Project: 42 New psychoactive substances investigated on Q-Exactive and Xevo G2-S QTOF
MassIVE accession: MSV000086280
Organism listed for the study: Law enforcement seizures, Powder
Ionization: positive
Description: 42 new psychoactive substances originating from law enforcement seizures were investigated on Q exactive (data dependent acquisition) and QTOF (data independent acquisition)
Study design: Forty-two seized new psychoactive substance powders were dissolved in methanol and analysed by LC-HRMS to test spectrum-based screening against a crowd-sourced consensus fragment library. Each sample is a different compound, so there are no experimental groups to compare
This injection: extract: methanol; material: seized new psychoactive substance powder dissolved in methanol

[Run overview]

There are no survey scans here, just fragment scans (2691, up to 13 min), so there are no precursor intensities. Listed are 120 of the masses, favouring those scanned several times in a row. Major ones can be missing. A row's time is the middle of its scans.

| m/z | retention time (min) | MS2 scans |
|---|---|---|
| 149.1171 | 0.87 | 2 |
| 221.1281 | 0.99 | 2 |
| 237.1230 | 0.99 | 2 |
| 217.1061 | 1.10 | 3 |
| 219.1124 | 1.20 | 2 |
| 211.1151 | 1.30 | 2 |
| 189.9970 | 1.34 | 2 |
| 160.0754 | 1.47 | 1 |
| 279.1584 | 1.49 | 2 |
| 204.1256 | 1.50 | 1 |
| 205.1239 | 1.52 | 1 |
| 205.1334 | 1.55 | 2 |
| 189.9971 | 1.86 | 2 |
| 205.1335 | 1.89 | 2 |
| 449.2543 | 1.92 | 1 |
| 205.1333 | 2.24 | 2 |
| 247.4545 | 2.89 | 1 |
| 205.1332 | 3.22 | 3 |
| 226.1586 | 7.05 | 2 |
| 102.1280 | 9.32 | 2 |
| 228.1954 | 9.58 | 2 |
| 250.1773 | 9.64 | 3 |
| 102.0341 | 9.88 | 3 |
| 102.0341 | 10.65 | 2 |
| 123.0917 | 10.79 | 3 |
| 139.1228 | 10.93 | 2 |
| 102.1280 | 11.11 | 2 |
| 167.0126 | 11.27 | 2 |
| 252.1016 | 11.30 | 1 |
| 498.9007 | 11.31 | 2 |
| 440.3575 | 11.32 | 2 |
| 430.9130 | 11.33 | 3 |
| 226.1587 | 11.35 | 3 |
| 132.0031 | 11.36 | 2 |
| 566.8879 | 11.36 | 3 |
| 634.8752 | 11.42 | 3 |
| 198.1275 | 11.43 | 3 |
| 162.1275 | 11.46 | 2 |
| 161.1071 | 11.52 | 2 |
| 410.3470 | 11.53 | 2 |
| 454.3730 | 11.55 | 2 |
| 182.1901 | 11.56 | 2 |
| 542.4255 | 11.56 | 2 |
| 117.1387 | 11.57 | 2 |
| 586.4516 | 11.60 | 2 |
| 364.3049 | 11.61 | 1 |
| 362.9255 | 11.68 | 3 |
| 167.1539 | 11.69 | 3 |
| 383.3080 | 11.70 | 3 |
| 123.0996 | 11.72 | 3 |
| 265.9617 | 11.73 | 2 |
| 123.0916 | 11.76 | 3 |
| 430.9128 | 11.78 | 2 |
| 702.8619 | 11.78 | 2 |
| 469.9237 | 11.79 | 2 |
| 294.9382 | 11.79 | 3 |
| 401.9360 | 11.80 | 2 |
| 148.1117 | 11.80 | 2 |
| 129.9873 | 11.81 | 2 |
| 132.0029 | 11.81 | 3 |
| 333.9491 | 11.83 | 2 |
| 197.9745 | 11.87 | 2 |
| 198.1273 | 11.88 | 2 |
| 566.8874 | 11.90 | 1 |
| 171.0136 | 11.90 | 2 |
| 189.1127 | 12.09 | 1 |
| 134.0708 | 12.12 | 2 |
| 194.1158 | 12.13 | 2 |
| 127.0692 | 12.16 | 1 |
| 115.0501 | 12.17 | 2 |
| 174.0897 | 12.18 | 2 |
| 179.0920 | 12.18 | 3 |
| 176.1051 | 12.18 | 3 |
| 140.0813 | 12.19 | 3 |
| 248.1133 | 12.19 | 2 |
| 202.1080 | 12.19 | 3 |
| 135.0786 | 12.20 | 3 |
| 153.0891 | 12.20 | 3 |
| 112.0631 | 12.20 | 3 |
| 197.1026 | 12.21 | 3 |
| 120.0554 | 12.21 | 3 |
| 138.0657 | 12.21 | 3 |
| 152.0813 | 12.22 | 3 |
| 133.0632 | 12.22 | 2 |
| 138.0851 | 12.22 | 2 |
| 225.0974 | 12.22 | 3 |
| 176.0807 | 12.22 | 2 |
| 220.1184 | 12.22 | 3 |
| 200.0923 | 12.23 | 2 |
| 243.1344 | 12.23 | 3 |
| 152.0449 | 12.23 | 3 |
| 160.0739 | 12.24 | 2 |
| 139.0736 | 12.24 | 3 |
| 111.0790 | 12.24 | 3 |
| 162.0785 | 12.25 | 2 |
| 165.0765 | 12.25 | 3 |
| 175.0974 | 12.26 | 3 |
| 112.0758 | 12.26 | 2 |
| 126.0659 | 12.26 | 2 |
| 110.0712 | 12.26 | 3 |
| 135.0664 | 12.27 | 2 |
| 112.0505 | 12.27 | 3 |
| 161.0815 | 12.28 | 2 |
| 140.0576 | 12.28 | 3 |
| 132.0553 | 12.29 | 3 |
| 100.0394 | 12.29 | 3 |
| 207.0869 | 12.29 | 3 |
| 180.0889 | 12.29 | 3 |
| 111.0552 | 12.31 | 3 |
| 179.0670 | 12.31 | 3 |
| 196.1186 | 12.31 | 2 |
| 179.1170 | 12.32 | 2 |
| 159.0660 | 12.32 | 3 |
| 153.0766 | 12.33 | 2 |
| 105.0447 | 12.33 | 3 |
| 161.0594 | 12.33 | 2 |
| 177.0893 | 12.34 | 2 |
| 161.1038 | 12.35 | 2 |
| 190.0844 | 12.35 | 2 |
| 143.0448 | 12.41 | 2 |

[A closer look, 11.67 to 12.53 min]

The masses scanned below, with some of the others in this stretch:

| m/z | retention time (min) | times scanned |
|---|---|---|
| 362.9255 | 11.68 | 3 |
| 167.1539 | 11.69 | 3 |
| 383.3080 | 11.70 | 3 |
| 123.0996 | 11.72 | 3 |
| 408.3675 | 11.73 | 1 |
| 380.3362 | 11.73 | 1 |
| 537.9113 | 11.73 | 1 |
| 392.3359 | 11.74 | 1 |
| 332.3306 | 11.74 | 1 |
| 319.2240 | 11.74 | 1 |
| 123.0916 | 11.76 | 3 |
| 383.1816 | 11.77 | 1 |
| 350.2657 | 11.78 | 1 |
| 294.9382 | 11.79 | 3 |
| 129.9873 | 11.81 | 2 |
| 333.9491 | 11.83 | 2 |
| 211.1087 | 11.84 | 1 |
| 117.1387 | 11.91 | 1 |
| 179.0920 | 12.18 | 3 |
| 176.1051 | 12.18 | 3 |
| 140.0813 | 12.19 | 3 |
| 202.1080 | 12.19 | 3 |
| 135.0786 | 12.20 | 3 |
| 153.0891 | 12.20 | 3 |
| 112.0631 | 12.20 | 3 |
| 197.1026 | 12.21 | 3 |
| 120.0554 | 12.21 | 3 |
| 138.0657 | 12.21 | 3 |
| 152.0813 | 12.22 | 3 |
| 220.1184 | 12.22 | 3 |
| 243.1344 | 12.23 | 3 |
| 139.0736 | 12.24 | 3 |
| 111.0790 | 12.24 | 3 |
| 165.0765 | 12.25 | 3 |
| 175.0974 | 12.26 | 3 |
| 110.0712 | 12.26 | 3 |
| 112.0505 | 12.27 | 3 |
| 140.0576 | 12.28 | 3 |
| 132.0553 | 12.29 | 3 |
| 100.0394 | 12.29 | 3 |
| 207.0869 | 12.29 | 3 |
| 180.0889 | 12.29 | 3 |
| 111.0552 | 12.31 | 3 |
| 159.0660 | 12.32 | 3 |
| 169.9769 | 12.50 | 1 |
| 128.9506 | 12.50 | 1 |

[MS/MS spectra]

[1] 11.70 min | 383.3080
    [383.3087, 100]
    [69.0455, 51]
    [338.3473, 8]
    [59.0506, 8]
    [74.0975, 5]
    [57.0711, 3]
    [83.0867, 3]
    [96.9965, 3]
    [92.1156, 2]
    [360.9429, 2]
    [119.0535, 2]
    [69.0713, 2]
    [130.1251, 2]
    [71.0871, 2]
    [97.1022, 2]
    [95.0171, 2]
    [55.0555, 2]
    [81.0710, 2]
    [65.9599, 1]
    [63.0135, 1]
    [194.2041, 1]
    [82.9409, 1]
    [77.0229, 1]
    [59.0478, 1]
Low-mass fragments fit 83.0867 C6H11+, 74.0975 C4H12N+, 69.0455 C3H5N2+, 59.0506 C3H7O+, 57.0711 C4H9+. Candidate ion formulas, none certain: C25H39N2O+, score 0.08.

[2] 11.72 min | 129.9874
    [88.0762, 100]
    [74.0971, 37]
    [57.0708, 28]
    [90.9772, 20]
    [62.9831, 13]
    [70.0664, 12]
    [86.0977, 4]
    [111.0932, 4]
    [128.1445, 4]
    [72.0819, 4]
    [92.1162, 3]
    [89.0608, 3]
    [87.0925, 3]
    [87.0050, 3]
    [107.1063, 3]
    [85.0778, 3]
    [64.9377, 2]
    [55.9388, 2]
Unassigned.

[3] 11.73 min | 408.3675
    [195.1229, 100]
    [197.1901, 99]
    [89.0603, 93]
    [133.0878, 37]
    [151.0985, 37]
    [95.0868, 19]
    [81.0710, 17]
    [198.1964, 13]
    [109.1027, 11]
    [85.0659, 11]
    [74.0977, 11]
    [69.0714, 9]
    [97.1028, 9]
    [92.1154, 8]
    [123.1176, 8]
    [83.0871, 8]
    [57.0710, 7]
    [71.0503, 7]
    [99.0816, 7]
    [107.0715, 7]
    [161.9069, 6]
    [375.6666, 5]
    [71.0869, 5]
[M+NH4]+ of C22H46O5; a weak lead is 2-[2-[2-(2-tetradecoxyethoxy)ethoxy]ethoxy]ethanol, CCCCCCCCCCCCCCOCCOCCOCCOCCO or something close to it. Class: Organooxygen compounds. A better scan would help confirm this.
Fragment ions:
57.0710 = C4H9+
69.0714 = C5H9+
71.0503 = C4H7O+
71.0869 = C5H11+
81.0710 = C6H9+
83.0871 = C6H11+
85.0659 = C5H9O+
95.0868 = C7H11+
97.1028 = C7H13+
99.0816 = C6H11O+
107.0715 = C4H11O3+
109.1027 = C8H13+
123.1176 = C9H15+
151.0985 = C6H15O4+
195.1229 = C8H19O5+
197.1901 = C13H25O+

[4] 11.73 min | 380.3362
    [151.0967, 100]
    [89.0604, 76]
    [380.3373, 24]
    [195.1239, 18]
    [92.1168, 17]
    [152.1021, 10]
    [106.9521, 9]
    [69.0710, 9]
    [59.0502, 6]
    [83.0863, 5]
[M+NH4]+ of C20H42O5; a weak lead is 3,6,9,12-Tetraoxatetracosan-1-ol, CCCCCCCCCCCCOCCOCCOCCOCCO or something close to it. A better scan would help confirm this.
Fragment ions:
59.0502 = C3H7O+
69.0710 = C5H9+
83.0863 = C6H11+
151.0967 = C6H15O4+
195.1239 = C8H19O5+ loss of C12H27N
380.3373 = C20H46NO5+ precursor

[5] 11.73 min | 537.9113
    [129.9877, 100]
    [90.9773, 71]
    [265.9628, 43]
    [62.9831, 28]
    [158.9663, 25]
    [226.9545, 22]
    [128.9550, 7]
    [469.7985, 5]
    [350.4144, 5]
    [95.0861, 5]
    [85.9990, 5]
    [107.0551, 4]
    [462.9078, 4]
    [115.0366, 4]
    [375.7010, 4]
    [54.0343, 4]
Reads as inorganic or metal-containing ion.

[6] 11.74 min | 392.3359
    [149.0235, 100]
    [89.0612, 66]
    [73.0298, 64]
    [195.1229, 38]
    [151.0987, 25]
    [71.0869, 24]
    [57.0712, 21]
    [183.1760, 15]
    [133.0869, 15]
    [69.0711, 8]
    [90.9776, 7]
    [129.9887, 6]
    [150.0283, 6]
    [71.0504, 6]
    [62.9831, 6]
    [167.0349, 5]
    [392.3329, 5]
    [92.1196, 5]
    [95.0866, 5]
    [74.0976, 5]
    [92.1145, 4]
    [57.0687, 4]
Tentative composition C21H46NO5+.
Fragment ions:
57.0712 = C4H9+
69.0711 = C5H9+
71.0504 = C4H7O+
71.0869 = C5H11+
73.0298 = C3H5O2+
95.0866 = C7H11+
183.1760 = C12H23O+
195.1229 = C8H19O5+ loss of C13H27N

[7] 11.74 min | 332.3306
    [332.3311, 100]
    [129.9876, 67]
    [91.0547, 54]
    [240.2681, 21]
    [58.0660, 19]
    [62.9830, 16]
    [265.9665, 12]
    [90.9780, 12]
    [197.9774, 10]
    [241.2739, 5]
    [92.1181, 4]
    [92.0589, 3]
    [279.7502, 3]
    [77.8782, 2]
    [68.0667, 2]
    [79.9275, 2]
The ion is C23H42N+.

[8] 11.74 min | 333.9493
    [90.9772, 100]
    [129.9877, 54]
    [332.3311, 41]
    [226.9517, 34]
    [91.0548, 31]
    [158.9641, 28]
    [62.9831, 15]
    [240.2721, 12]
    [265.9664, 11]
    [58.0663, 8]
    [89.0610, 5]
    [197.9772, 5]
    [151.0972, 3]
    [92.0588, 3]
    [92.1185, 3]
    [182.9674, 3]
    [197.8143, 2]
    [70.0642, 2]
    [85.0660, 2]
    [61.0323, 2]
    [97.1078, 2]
Reads as inorganic or metal-containing ion.

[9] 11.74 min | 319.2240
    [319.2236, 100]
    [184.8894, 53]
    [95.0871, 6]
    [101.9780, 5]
The ion is C18H32NaO3+. This ion alone may not settle the call.

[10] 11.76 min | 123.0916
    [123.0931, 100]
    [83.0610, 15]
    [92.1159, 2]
Likely formula C7H10N2 ([M+H]+, ion C7H11N2+).
Fragment ions:
83.0610 = C4H7N2+ loss of C3H4
123.0931 = C7H11N2+ precursor

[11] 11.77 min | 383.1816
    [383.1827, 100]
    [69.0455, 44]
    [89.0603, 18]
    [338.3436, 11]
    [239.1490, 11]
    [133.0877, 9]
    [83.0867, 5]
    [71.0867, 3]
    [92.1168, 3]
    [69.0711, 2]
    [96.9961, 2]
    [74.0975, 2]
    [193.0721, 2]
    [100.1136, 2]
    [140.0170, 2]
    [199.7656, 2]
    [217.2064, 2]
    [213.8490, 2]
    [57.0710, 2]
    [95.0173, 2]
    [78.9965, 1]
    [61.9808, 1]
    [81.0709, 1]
Low-mass fragments fit 89.0603 C4H9O2+, 83.0867 C6H11+, 71.0867 C5H11+, 69.0711 C5H9+, 69.0455 C3H5N2+. Commonly read as 89.0603 (polyethylene glycol unit), though other structures fit. Candidate ion formulas, none certain: C18H27N2O7+, score 0.19.

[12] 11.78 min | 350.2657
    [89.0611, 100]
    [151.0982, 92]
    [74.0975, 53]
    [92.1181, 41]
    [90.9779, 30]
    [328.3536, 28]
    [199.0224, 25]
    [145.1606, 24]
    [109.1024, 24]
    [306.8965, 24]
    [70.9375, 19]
Low-mass fragments fit 145.1606 C9H21O+, 109.1024 C8H13+, 89.0611 C4H9O2+, 74.0975 C4H12N+. Commonly read as 89.0611 (polyethylene glycol unit), though other structures fit.

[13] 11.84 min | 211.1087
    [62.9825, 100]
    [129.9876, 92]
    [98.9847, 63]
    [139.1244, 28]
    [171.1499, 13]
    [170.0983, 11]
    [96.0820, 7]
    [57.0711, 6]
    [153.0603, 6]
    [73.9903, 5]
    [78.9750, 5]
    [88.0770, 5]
Tentative composition C8H20O4P+. Much of the strong signal is not assigned to this ion.

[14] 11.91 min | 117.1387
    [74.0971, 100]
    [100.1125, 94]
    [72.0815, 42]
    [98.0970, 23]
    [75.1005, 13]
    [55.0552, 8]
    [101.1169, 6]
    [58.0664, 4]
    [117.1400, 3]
Likely formula C6H16N2 ([M+H]+, ion C6H17N2+). Class: Organonitrogen compounds.
Structure candidates for C6H16N2 [M+H]+, most likely first:
N',N'-diethylethane-1,2-diamine, CCN(CC)CCN: 0.13
something else: 0.87
Fragment ions:
55.0552 = C4H7+
72.0815 = C4H10N+ loss of C2H7N
74.0971 = C4H12N+ loss of C2H5N
100.1125 = C6H14N+ loss of NH3
117.1400 = C6H17N2+ precursor

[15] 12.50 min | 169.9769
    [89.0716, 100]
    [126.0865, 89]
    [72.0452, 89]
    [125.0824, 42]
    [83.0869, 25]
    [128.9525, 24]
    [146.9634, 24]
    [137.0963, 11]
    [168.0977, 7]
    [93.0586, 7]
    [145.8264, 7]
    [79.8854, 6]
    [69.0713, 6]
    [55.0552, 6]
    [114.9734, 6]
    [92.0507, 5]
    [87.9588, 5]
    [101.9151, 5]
No annotation.

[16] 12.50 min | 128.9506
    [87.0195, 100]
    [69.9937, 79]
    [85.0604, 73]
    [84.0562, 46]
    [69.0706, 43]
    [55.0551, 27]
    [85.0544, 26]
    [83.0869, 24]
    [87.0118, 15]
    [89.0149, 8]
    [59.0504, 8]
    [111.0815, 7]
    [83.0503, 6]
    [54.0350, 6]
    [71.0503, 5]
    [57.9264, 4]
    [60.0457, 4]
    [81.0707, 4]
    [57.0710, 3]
No confident match or formula.

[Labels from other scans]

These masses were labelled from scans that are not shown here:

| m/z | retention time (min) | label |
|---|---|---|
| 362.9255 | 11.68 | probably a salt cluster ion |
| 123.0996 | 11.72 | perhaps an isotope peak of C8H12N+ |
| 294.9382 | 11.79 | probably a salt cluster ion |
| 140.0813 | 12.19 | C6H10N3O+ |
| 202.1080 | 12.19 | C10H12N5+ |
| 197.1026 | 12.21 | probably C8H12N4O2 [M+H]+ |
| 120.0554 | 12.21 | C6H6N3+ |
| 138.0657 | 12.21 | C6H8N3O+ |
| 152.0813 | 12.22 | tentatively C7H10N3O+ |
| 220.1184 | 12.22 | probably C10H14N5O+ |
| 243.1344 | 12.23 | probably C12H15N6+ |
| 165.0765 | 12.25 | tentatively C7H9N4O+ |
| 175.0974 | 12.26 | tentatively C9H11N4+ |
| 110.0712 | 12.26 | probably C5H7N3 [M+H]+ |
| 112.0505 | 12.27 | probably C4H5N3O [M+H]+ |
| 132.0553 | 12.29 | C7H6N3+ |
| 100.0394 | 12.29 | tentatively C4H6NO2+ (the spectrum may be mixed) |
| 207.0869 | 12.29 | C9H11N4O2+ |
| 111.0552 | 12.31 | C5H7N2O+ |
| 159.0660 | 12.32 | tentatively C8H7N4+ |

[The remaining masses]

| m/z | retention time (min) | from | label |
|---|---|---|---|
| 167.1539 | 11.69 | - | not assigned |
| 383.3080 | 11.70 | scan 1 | not assigned |
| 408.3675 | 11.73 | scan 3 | tentatively 2-[2-[2-(2-tetradecoxyethoxy)ethoxy]ethoxy]ethanol or an isomer, C22H46O5 [M+NH4]+, usually a lab contaminant |
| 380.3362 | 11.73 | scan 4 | tentatively 3,6,9,12-Tetraoxatetracosan-1-ol or an isomer, C20H42O5 [M+NH4]+, usually a lab contaminant |
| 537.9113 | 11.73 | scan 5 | probably an inorganic or metal-containing ion |
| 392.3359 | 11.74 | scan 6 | tentatively C21H46NO5+ |
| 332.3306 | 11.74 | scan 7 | probably C23H42N+ |
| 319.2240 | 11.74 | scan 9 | probably C18H32NaO3+ |
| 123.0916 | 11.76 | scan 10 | probably C7H10N2 [M+H]+ |
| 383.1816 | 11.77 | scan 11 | not assigned |
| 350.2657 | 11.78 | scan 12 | not assigned |
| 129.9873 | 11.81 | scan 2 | not assigned |
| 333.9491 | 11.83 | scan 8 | probably an inorganic or metal-containing ion |
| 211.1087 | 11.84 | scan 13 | tentatively C8H20O4P+ (the spectrum may be mixed) |
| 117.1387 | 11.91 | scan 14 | probably C6H16N2 [M+H]+ |
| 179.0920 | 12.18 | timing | probably [M+H-H2O]+ of the molecule that gives 197.1026 (C8H12N4O2) |
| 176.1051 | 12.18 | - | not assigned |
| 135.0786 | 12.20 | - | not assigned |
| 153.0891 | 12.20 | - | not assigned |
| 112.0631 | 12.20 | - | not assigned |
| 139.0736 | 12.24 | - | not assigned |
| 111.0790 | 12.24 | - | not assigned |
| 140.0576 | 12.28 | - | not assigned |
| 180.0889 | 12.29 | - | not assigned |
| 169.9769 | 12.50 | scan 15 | not assigned |
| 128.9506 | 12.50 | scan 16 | not assigned |

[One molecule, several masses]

- At 12.21 min, 2 masses probably come from one molecule, C8H12N4O2: 197.1026 [M+H]+ and 179.0920 [M+H-H2O]+.